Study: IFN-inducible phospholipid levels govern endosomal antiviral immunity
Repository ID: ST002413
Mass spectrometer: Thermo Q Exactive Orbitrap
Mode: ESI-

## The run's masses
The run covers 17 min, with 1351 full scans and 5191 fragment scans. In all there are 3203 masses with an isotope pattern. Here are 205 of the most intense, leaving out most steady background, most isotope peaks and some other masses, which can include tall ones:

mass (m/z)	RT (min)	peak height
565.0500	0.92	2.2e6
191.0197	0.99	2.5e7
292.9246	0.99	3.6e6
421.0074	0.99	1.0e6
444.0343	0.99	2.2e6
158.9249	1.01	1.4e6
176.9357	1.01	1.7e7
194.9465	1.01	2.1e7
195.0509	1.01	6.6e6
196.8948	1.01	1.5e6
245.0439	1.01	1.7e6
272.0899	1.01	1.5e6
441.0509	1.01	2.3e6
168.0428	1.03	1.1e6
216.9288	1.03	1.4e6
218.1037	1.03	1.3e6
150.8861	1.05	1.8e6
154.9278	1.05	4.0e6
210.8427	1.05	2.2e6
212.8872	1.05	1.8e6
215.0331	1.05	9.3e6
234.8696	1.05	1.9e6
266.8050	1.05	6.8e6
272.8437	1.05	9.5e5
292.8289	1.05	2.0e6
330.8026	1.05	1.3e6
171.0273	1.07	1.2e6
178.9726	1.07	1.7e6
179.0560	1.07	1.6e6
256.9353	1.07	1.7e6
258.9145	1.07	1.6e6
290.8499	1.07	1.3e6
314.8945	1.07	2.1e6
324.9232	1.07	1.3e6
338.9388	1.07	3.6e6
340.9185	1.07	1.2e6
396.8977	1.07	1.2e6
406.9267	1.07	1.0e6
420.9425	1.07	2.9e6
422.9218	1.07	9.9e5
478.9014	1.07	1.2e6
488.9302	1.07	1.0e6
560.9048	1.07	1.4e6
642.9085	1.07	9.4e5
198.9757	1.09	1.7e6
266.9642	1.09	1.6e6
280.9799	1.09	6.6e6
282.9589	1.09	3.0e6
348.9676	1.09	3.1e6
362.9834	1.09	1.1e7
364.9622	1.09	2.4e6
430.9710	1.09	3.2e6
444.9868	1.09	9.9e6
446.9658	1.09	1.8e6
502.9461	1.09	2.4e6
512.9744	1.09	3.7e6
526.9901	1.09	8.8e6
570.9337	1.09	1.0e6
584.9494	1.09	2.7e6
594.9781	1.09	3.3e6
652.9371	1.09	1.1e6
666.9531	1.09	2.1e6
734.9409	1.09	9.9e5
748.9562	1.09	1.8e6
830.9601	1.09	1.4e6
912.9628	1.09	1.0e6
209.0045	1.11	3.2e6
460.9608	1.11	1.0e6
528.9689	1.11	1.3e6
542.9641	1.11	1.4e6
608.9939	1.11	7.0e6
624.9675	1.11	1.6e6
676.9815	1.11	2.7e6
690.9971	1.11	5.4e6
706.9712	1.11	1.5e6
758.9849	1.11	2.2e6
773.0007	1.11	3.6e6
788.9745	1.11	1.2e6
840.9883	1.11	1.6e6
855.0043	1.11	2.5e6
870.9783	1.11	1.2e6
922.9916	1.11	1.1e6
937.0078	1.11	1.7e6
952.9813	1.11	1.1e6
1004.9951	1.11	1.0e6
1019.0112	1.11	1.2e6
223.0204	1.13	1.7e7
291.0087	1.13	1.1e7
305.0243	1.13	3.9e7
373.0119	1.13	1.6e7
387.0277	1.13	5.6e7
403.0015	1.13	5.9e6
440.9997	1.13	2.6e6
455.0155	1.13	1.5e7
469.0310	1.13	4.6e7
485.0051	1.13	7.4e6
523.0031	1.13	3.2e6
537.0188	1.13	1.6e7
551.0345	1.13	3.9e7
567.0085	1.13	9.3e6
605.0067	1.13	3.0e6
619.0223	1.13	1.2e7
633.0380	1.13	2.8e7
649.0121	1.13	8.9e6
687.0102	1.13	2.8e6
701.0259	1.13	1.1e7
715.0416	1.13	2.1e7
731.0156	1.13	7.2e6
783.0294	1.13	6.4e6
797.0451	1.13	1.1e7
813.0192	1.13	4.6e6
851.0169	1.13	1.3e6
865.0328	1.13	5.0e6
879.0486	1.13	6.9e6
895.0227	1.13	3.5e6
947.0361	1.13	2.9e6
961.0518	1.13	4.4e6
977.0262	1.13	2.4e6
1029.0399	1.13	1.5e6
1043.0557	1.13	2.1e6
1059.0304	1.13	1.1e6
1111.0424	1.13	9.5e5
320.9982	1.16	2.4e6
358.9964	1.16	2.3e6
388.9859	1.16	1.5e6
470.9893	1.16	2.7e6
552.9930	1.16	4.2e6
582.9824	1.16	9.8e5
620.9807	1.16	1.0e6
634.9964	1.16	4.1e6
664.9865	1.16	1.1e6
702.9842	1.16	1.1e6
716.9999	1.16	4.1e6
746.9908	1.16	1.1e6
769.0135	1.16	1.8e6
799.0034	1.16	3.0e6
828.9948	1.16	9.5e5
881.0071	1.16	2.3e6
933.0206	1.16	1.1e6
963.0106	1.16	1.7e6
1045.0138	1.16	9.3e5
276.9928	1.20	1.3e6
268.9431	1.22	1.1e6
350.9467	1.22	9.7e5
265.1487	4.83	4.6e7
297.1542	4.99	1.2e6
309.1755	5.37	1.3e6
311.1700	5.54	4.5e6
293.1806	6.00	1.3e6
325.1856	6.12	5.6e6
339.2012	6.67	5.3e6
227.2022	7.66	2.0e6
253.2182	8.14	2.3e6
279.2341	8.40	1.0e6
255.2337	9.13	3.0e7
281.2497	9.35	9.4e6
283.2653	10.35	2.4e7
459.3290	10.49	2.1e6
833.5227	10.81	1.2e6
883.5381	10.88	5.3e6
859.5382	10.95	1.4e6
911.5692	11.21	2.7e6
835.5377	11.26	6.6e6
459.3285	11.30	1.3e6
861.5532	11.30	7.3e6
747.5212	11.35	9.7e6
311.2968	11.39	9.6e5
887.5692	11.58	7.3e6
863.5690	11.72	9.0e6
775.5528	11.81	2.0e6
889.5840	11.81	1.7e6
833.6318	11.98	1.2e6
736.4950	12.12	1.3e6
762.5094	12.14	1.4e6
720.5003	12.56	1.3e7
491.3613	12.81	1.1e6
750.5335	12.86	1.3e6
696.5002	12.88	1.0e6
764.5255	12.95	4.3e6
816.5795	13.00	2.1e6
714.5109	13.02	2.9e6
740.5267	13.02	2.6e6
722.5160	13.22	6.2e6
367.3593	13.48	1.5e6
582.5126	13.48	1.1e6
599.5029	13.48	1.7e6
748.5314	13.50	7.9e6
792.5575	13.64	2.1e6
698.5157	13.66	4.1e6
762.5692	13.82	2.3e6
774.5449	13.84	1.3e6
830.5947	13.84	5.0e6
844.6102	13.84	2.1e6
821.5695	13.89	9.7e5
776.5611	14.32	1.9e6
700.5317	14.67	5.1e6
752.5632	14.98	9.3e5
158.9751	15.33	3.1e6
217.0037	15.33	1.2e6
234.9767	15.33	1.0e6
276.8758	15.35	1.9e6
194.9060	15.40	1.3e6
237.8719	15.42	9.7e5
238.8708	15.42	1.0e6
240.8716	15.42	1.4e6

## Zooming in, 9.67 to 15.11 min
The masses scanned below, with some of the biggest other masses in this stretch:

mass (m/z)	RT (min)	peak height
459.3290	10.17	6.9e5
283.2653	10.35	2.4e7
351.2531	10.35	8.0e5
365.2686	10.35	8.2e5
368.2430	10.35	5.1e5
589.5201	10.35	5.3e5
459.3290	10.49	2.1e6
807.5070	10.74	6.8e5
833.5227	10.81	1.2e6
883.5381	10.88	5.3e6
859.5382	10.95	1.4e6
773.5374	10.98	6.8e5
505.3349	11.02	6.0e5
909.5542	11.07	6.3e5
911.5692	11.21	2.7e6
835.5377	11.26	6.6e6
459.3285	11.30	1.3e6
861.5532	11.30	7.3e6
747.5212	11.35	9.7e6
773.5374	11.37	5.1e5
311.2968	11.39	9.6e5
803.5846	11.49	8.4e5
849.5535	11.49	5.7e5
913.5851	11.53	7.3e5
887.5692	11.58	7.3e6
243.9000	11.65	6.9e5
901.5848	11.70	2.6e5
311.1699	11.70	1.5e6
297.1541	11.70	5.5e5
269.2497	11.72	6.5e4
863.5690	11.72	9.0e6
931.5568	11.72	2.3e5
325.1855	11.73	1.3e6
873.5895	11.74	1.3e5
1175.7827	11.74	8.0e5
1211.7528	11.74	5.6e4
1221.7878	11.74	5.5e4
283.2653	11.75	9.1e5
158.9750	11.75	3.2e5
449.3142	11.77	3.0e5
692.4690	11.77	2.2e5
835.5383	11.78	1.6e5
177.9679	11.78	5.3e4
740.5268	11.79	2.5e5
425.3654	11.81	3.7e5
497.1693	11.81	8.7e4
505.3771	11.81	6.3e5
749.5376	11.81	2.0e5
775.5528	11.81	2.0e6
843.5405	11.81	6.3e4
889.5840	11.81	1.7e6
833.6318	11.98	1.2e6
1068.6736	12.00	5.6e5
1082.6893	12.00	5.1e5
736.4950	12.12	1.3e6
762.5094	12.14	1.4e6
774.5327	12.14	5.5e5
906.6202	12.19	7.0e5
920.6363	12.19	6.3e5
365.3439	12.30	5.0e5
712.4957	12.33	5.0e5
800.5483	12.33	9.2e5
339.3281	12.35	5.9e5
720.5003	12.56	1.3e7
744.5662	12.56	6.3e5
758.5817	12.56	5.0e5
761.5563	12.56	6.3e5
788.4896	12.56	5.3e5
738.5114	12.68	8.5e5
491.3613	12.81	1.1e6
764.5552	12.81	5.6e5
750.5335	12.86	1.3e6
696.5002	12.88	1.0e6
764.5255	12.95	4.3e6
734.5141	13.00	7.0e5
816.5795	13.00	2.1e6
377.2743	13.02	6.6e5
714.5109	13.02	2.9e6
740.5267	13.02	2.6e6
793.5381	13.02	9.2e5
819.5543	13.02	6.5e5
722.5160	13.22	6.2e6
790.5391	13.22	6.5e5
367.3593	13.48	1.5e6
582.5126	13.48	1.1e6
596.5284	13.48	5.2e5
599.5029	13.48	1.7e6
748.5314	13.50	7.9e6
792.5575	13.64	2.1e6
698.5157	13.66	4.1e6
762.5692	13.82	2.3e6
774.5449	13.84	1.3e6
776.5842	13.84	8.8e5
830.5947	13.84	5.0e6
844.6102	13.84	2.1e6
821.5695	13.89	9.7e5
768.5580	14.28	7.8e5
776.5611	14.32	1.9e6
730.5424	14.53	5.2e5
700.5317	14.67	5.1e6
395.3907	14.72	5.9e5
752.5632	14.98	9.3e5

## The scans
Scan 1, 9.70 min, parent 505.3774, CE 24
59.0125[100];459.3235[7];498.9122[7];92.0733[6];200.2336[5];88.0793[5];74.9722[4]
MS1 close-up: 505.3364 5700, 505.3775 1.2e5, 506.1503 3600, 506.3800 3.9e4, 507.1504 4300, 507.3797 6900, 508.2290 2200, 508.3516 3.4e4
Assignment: Ranked ion formulas (unconfirmed): C28H49N4O4-, score 0.19. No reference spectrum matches.

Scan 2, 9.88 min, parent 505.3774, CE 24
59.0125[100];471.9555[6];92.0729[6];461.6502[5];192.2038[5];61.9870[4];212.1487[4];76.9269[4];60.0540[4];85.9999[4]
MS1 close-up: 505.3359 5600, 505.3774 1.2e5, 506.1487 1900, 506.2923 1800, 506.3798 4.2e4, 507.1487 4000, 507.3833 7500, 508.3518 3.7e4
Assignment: Ranked ion formulas (unconfirmed): C28H49N4O4-, score 0.09. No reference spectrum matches.

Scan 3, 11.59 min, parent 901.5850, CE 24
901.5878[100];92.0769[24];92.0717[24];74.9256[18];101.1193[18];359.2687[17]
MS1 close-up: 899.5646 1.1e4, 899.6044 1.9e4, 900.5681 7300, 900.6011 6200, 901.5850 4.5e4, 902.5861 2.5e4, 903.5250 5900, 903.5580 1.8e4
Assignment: Ion formula probably C48H86O13P-. This scan alone may not settle the call.

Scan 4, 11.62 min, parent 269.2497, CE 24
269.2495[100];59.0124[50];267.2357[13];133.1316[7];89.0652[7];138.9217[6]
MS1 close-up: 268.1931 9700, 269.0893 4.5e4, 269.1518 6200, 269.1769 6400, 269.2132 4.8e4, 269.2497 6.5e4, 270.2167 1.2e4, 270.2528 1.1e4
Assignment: Ion formula probably C17H33O2-. Possibly formed in the source. The spectrum may be mixed.

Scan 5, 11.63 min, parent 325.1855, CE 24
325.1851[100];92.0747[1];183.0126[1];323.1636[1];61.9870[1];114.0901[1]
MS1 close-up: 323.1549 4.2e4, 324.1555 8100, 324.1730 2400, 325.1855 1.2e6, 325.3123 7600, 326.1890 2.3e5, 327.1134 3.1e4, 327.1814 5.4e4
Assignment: Composition C18H29O3S-; not identified further. This scan alone may not settle the call.

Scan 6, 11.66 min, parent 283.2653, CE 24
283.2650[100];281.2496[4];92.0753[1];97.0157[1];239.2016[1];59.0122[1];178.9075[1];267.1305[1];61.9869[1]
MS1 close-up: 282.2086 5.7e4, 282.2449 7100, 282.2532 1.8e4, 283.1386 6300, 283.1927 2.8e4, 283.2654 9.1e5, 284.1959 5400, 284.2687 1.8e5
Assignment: Composition C18H35O2-; not identified further. Possibly formed in the source.

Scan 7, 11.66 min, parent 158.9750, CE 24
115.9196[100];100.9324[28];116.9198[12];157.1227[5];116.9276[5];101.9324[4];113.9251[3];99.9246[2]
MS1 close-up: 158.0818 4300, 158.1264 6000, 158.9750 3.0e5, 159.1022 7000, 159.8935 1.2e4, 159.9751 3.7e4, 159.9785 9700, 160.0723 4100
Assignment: Reads as inorganic or metal-containing ion.

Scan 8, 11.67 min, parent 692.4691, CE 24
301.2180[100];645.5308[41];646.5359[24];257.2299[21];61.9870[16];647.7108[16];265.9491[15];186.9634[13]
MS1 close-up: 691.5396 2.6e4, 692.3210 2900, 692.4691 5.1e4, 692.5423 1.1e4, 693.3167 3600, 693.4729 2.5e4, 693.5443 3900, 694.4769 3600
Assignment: Ion formula probably C39H67NO7P-. This scan alone may not settle the call.

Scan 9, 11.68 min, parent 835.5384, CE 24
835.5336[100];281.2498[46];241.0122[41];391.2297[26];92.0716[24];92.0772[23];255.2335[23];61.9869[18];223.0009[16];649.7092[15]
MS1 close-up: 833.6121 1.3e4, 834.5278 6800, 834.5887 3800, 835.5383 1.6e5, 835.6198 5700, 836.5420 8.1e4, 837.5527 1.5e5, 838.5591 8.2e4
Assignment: PI 16:0_18:1, C43H81O13P, [M-H]-; phosphatidylinositol by its class-specific fragments.
Fragment ions: 835.5336 C43H80O13P- precursor | 391.2297 C26H31O3- | 281.2498 C18H33O2- | 255.2335 C16H31O2- | 241.0122 C6H10O8P- | 223.0009 C6H8O7P-

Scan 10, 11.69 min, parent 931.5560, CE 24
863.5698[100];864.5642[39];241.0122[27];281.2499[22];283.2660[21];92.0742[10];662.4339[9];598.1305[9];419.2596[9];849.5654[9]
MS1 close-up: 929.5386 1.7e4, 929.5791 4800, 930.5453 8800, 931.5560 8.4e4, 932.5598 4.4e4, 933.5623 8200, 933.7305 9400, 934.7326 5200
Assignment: Composition C46H85NaO15P-; not identified further. Another ion of the same compound would help confirm this.

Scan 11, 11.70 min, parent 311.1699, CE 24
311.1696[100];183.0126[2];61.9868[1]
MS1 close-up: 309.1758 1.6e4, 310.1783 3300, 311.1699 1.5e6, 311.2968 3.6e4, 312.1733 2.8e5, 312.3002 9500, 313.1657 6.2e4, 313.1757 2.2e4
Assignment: Composition C17H27O3S-; not identified further. Likely class: Benzene and substituted derivatives. This scan alone may not settle the call.
Fragment ions: 311.1696 C17H27O3S- precursor | 183.0126 C8H7O3S-

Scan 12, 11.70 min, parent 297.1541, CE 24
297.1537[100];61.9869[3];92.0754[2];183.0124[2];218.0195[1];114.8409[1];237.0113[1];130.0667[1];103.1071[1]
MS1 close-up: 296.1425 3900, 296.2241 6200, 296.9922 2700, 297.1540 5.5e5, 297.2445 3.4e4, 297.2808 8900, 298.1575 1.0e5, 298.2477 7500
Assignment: Composition C16H25O3S-; not identified further. This scan alone may not settle the call.

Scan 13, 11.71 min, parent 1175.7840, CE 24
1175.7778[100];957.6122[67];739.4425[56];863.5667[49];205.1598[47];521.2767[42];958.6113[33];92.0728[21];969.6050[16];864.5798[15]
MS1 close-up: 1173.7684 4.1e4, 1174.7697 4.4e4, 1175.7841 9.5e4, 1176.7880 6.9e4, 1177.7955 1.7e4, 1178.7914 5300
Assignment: Composition C73H107O12-; not identified further. This scan alone may not settle the call.

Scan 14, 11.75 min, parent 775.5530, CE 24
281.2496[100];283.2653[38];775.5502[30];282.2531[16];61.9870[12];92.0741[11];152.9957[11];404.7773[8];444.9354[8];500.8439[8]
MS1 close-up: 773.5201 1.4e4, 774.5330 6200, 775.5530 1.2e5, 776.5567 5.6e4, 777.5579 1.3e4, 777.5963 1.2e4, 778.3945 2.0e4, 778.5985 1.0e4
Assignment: The fragments point to phosphatidylglycerol (or its isomer BMP): PG 18:0_18:1, C42H81O10P, [M-H]-. Chain lengths come from the fragments; sn-positions and double-bond positions are open.
Fragment ions: 775.5502 C42H80O10P- precursor | 283.2653 C18H35O2- | 281.2496 C18H33O2- | 152.9957 C3H6O5P-

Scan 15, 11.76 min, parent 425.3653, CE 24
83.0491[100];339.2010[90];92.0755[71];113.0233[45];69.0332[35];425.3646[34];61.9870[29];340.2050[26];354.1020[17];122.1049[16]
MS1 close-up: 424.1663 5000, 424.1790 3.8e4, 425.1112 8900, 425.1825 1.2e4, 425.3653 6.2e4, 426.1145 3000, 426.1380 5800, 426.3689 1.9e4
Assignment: Ion formula probably C26H49O4-. This scan alone may not settle the call. Some main peaks are unassigned, so the spectrum may be mixed.

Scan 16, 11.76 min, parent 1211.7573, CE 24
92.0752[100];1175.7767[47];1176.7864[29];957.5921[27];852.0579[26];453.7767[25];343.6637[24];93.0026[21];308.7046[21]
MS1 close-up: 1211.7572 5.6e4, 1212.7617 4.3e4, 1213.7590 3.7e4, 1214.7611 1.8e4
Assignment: Ion formula probably C73H108ClO12-. Another ion of the same compound would help confirm this. Some main peaks are unassigned, so the spectrum may be mixed.

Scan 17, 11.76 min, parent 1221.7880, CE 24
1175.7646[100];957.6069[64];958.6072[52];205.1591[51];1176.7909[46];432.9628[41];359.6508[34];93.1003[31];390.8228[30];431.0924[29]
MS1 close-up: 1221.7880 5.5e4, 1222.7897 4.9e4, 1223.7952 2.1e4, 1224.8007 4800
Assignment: Composition C74H109O14-; not identified further. Another ion of the same compound would help confirm this.

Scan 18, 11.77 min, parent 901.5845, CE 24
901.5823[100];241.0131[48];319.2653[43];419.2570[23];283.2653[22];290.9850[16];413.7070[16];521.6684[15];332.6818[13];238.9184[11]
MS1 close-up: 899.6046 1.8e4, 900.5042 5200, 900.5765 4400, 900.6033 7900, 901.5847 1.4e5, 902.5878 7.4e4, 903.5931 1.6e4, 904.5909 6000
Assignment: Level 3: PI 18:0_21:3 | C48H87O13P | [M-H]-. Chain lengths come from the fragments; sn-positions and double-bond positions are open.
Fragment ions: 901.5823 C48H86O13P- precursor | 419.2570 C21H40O6P- | 319.2653 C21H35O2- | 283.2653 C18H35O2- | 241.0131 C6H10O8P-

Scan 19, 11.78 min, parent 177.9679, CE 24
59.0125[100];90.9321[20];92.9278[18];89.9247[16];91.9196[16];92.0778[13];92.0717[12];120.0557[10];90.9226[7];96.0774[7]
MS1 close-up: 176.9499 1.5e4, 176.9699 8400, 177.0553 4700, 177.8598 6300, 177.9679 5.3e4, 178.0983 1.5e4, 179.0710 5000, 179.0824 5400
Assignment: Reads as inorganic or metal-containing ion.

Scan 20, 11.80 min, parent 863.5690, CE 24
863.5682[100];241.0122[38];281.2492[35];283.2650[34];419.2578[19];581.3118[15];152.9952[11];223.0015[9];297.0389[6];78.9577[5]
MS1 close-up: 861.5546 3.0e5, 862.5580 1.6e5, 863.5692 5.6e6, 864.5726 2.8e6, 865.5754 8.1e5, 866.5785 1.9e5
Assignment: Lipid: PI 18:0_18:1 (C45H85O13P, [M-H]-).
Fragment ions: 863.5682 C45H84O13P- precursor | 581.3118 C27H50O11P- | 419.2578 C21H40O6P- | 297.0389 C9H14O9P- | 283.2650 C18H35O2- | 281.2492 C18H33O2- | 241.0122 C6H10O8P- | 223.0015 C6H8O7P- | 152.9952 C3H6O5P-

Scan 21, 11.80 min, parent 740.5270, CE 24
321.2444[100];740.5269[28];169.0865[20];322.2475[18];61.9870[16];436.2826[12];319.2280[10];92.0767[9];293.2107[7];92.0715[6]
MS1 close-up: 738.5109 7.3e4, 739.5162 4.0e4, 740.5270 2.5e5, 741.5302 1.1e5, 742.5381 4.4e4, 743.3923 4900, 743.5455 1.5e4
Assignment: Ion formula probably C41H75NO8P-.
Fragment ions: 740.5269 C41H75NO8P- precursor | 321.2444 C20H33O3- | 319.2280 C20H31O3- | 169.0865 C9H13O3- | 92.0715 C3H10NO2-

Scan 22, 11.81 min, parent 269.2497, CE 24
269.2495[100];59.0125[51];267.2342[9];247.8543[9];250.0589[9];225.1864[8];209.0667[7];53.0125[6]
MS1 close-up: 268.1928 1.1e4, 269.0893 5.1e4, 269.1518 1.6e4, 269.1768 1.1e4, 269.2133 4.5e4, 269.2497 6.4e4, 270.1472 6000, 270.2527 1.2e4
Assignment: Likely formula C17H34O2 ([M-H]-, ion C17H33O2-). The spectrum may be mixed.

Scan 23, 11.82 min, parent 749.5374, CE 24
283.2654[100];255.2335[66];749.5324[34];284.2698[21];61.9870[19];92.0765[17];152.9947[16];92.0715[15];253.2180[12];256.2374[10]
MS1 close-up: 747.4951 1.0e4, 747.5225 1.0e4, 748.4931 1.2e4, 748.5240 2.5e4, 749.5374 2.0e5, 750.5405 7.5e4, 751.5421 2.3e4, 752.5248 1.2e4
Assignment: PG 16:0_18:0, C40H79O10P, [M-H]-; phosphatidylglycerol (or its isomer BMP) by its class-specific fragments.
Fragment ions: 749.5324 C40H78O10P- precursor | 283.2654 C18H35O2- | 255.2335 C16H31O2- | 253.2180 C16H29O2-

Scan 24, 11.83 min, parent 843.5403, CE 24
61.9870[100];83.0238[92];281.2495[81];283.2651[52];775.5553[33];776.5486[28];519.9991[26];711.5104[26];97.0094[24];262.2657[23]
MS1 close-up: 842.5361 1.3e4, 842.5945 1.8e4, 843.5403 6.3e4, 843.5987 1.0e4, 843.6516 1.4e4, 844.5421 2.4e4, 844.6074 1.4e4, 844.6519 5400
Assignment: Comes out with scan 14, and together they fit one molecule, C42H81O10P, as [M-H]- there and [M-H+HCOONa]- here. The ion is then C43H81NaO12P-.

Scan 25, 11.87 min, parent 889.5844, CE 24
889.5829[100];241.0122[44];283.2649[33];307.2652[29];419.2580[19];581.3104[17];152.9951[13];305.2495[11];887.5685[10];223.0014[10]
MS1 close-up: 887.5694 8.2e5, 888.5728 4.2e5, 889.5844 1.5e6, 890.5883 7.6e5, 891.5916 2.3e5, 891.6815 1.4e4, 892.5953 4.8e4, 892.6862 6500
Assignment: Level 3: PI 18:0_20:2 | C47H87O13P | [M-H]-.
Fragment ions: 889.5829 C47H86O13P- precursor | 581.3104 C27H50O11P- | 419.2580 C21H40O6P- | 307.2652 C20H35O2- | 305.2495 C20H33O2- | 283.2649 C18H35O2- | 241.0122 C6H10O8P- | 223.0014 C6H8O7P-

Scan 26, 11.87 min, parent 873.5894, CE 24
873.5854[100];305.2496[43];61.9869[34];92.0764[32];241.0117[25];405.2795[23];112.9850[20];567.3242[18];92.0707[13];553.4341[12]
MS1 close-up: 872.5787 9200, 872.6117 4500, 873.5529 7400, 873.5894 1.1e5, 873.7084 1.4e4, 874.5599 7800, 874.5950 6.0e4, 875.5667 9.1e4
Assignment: Ion formula probably C47H86O12P-. Likely class: Glycerophospholipids.
Fragment ions: 873.5854 C47H86O12P- precursor | 553.4341 C29H61O9- | 305.2496 C20H33O2- | 241.0117 C6H10O8P-

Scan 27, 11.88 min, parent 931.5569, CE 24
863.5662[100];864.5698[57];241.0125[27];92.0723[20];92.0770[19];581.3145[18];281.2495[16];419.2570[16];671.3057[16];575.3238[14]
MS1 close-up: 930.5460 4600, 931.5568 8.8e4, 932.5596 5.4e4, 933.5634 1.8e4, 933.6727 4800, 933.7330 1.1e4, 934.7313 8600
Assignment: Elutes with scan 20, and together they fit one molecule, C45H85O13P, as [M-H]- there and [M-H+HCOONa]- here. That would make the ion C46H85NaO15P-.
Fragment ions: 281.2495 C18H33O2-

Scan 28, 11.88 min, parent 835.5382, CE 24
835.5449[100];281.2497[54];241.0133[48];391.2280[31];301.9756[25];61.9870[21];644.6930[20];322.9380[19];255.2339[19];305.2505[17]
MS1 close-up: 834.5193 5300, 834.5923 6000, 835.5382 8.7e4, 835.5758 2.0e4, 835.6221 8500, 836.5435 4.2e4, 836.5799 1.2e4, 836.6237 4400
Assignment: phosphatidylinositol; PI 16:0_18:1; C43H81O13P; [M-H]-.
Fragment ions: 835.5449 C43H80O13P- precursor | 391.2280 C26H31O3- | 281.2497 C18H33O2- | 255.2339 C16H31O2- | 241.0133 C6H10O8P-

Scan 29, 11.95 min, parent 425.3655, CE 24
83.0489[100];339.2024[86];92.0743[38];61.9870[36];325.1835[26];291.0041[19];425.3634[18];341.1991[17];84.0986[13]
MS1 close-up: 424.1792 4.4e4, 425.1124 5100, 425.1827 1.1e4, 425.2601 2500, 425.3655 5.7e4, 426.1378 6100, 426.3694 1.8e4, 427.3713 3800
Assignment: Ion formula probably C26H49O4-. This scan alone may not settle the call. Some main peaks are unassigned, so the spectrum may be mixed.

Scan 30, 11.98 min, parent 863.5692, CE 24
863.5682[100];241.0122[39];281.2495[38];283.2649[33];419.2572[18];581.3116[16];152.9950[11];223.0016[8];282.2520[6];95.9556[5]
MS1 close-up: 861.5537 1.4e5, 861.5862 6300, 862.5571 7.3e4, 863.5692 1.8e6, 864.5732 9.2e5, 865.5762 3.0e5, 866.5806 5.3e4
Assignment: Fragments are those of a phosphatidylinositol. Mass fits PI 18:0_18:1, C45H85O13P, as [M-H]-.
Fragment ions: 863.5682 C45H84O13P- precursor | 581.3116 C27H50O11P- | 419.2572 C21H40O6P- | 283.2649 C18H35O2- | 281.2495 C18H33O2- | 241.0122 C6H10O8P- | 223.0016 C6H8O7P-

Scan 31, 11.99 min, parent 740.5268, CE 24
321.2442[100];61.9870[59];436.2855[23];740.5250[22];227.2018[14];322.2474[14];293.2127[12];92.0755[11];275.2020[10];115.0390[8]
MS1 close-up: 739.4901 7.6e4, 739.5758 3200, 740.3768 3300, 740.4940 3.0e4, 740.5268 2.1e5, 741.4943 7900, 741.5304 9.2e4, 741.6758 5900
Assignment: Composition C41H75NO8P-; not identified further. Likely class: Glycerophospholipids.
Fragment ions: 740.5250 C41H75NO8P- precursor | 436.2855 C21H43NO6P- | 321.2442 C20H33O3- | 293.2127 C18H29O3- | 275.2020 C18H27O2- | 227.2018 C14H27O2-

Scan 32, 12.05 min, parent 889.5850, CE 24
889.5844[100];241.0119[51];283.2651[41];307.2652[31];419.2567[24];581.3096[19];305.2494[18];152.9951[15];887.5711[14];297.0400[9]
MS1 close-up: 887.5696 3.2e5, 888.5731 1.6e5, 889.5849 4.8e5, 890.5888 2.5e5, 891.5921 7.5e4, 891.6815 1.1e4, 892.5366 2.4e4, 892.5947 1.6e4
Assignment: The fragments point to phosphatidylinositol: PI 18:0_20:2, C47H87O13P, [M-H]-. Chain lengths come from the fragments; sn-positions and double-bond positions are open.
Fragment ions: 889.5844 C47H86O13P- precursor | 581.3096 C27H50O11P- | 419.2567 C21H40O6P- | 307.2652 C20H35O2- | 305.2494 C20H33O2- | 283.2651 C18H35O2- | 241.0119 C6H10O8P-

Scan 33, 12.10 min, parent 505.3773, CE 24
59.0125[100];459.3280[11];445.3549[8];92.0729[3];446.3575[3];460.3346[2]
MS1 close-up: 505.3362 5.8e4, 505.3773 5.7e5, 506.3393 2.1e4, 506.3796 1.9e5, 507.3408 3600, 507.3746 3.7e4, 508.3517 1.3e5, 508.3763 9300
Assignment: Ranked ion formulas (unconfirmed): C28H49N4O4-, score 0.23. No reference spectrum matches.

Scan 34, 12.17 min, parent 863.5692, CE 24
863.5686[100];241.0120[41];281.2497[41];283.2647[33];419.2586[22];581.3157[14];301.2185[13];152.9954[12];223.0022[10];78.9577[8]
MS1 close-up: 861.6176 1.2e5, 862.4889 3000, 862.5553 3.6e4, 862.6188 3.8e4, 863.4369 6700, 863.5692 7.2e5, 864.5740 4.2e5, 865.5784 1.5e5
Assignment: [M-H]- of PI 18:0_18:1, C45H85O13P (rule-based lipid annotation).
Fragment ions: 863.5686 C45H84O13P- precursor | 419.2586 C21H40O6P- | 301.2185 C20H29O2- | 283.2647 C18H35O2- | 281.2497 C18H33O2- | 241.0120 C6H10O8P- | 223.0022 C6H8O7P- | 152.9954 C3H6O5P-

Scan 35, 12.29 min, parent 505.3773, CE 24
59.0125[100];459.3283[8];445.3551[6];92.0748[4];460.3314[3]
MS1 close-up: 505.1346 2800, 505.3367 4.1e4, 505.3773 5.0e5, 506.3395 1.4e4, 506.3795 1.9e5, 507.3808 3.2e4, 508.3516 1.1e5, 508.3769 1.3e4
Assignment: Ranked ion formulas (unconfirmed): C28H49N4O4-, score 0.10. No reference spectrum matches.

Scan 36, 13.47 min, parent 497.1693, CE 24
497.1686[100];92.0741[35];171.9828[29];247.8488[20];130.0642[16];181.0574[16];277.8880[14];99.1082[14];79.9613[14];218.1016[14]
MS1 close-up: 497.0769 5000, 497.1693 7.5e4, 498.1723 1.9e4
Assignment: Ion formula probably C24H33O7S2-.

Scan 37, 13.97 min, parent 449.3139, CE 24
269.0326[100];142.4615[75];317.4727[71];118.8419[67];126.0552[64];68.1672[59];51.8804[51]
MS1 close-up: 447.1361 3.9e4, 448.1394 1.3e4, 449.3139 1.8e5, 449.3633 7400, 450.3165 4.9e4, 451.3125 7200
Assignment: Ion formula probably C23H45O8-. Possibly formed in the source. Some main peaks are unassigned, so the spectrum may be mixed.

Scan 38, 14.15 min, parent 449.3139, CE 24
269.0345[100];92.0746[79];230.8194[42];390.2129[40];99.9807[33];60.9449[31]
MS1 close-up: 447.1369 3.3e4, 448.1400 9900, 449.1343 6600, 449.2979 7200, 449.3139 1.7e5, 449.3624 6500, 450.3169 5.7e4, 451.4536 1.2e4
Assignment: Ion formula probably C23H45O8-. Possibly formed in the source. Some main peaks are unassigned, so the spectrum may be mixed.

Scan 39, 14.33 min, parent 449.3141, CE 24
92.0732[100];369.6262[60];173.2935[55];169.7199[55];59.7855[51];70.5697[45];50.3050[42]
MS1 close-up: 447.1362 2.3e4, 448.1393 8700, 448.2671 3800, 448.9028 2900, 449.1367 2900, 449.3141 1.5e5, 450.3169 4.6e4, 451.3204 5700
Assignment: Ion formula probably C23H45O8-. Possibly formed in the source. Some main peaks are unassigned, so the spectrum may be mixed.

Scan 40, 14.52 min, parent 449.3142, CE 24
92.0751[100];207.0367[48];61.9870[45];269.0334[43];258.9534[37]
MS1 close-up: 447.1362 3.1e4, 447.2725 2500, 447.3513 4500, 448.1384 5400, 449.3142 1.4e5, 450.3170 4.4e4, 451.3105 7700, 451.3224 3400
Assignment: Ion formula probably C23H45O8-. Possibly formed in the source. Some main peaks are unassigned, so the spectrum may be mixed.

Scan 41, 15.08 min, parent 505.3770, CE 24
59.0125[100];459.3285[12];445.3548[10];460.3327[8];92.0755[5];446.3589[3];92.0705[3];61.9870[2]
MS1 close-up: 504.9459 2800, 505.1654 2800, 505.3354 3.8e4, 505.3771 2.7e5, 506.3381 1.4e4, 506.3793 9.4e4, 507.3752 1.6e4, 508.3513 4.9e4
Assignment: Mass differences fit C2H4O2 to 445.3548. Ranked ion formulas (unconfirmed): C28H49N4O4-, score 0.08. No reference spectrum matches.

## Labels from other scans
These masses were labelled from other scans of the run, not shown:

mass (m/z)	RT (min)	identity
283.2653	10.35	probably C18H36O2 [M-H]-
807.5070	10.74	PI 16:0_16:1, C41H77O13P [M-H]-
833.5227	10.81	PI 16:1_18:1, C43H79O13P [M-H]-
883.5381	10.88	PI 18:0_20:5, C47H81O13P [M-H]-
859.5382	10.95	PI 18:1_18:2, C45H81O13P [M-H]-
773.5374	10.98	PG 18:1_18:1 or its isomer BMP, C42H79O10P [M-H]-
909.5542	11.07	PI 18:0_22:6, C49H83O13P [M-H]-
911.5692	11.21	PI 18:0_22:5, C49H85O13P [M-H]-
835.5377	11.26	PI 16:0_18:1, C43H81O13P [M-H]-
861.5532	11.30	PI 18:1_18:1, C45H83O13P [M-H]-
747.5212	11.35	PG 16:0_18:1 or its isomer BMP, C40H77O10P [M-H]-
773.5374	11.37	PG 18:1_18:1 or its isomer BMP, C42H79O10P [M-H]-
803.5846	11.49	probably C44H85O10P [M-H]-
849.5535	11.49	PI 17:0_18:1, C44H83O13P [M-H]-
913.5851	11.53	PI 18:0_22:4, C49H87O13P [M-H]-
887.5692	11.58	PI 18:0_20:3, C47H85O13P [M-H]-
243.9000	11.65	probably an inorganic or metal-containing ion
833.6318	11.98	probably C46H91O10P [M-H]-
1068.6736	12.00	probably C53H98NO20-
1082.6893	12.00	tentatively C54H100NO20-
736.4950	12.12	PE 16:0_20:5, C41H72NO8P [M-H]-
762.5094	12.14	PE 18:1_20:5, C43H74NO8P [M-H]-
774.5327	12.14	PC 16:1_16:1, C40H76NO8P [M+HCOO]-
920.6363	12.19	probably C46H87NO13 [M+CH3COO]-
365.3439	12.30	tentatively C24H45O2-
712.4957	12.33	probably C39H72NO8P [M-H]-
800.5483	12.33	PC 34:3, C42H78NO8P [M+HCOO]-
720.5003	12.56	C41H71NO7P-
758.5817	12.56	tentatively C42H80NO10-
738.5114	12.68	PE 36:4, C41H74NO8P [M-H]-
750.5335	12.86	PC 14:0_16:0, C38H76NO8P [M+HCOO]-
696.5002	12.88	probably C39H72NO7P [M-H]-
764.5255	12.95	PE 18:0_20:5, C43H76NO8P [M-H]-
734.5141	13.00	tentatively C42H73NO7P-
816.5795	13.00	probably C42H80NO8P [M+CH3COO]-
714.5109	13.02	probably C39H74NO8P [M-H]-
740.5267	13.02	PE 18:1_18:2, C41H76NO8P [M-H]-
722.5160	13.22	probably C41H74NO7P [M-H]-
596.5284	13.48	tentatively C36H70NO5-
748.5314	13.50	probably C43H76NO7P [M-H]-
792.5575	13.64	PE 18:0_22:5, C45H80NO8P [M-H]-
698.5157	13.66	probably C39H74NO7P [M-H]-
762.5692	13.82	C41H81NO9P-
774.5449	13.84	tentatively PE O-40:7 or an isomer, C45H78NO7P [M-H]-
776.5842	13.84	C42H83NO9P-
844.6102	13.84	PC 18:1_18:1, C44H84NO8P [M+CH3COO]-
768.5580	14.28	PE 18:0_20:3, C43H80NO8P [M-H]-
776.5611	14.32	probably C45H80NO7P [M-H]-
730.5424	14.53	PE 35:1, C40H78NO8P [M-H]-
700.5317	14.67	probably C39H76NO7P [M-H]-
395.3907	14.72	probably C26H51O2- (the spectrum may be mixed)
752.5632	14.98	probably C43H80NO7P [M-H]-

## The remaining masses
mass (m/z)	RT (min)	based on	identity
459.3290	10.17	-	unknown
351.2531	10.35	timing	probably [M-H+HCOONa]- of the molecule that gives 283.2653 (C18H36O2)
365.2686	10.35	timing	probably [M-H+CH3COONa]- of the molecule that gives 283.2653 (C18H36O2)
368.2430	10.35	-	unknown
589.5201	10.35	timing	probably [2M+Na-2H]- of the molecule that gives 283.2653 (C18H36O2)
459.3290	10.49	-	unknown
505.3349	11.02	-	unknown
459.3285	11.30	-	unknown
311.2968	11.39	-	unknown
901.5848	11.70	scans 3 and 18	PI 18:0_21:3, C48H87O13P [M-H]-
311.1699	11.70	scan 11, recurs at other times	probably C17H27O3S- (perhaps background, or a peak's tail)
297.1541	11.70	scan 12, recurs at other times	probably C16H25O3S- (perhaps background, or a peak's tail)
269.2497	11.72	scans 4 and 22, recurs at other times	probably C17H34O2 [M-H]- (the spectrum may be mixed) (perhaps background, or a peak's tail)
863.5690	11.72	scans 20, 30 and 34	PI 18:0_18:1, C45H85O13P [M-H]-
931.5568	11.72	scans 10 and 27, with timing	probably [M-H+HCOONa]- of the molecule that gives 863.5690 (PI 18:0_18:1)
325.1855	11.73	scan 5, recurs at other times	probably C18H29O3S- (perhaps background, or a peak's tail)
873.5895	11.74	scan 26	tentatively C47H86O12P-
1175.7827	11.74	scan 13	probably C73H107O12-
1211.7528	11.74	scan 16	tentatively C73H108ClO12- (the spectrum may be mixed)
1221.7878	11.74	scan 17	probably C74H109O14-
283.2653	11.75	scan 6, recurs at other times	probably C18H35O2- (perhaps background, or a peak's tail)
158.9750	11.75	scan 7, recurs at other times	probably an inorganic or metal-containing ion (perhaps background, or a peak's tail)
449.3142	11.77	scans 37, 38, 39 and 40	tentatively C23H45O8- (the spectrum may be mixed)
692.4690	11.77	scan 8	tentatively C39H67NO7P-
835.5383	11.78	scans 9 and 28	PI 16:0_18:1, C43H81O13P [M-H]-
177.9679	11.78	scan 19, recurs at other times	probably an inorganic or metal-containing ion (perhaps background, or a peak's tail)
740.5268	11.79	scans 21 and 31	tentatively C41H75NO8P-
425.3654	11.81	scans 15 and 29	tentatively C26H49O4- (the spectrum may be mixed)
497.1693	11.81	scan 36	tentatively C24H33O7S2-
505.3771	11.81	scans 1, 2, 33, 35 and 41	unknown
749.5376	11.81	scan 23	PG 16:0_18:0 or its isomer BMP, C40H79O10P [M-H]-
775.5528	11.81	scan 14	PG 18:0_18:1 or its isomer BMP, C42H81O10P [M-H]-
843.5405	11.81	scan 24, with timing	probably [M-H+HCOONa]- of the molecule that gives 775.5528 (PG 18:0_18:1 or its isomer BMP)
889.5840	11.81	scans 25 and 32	PI 18:0_20:2, C47H87O13P [M-H]-
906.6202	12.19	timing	probably [M+HCOO]- of the molecule that gives 920.6363 (C46H87NO13)
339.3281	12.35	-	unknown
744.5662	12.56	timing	probably [M+HCOO]- of the molecule that gives 758.5817 (tentatively C40H77NO8)
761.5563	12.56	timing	probably [M+NO3]- of the molecule that gives 758.5817 (tentatively C40H77NO8)
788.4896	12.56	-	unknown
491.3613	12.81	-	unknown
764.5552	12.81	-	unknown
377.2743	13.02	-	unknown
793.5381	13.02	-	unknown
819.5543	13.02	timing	probably [M+NO3]- of the molecule that gives 816.5795 (C42H80NO8P)
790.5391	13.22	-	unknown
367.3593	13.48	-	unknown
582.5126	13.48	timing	probably [M+HCOO]- of the molecule that gives 596.5284 (tentatively C34H67NO3)
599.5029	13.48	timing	probably [M+NO3]- of the molecule that gives 596.5284 (tentatively C34H67NO3)
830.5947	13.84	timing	probably [M+HCOO]- of the molecule that gives 844.6102 (PC 18:1_18:1)
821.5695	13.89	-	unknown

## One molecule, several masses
- At 10.35 min, 4 masses probably come from one molecule, C18H36O2: 283.2653 [M-H]-, 351.2531 [M-H+HCOONa]-, 365.2686 [M-H+CH3COONa]- and 589.5201 [2M+Na-2H]-.
- At 11.72 min, 2 masses probably come from one molecule, PI 18:0_18:1 (C45H85O13P): 863.5690 [M-H]- and 931.5568 [M-H+HCOONa]-.
- At 11.81 min, 2 masses probably come from one molecule, PG 18:0_18:1 or its isomer BMP (C42H81O10P): 775.5528 [M-H]- and 843.5405 [M-H+HCOONa]-.
- At 12.19 min, 2 masses probably come from one molecule, C46H87NO13: 920.6363 [M+CH3COO]- and 906.6202 [M+HCOO]-.
- At 12.56 min, 3 masses probably come from one molecule, C40H77NO8: 758.5817 [M+CH3COO]-, 744.5662 [M+HCOO]- and 761.5563 [M+NO3]-.
- At 13.00 min, 2 masses probably come from one molecule, C42H80NO8P: 816.5795 [M+CH3COO]- and 819.5543 [M+NO3]-.
- At 13.48 min, 3 masses probably come from one molecule, C34H67NO3: 596.5284 [M+CH3COO]-, 582.5126 [M+HCOO]- and 599.5029 [M+NO3]-.
- At 13.84 min, 2 masses probably come from one molecule, PC 18:1_18:1 (C44H84NO8P): 844.6102 [M+CH3COO]- and 830.5947 [M+HCOO]-.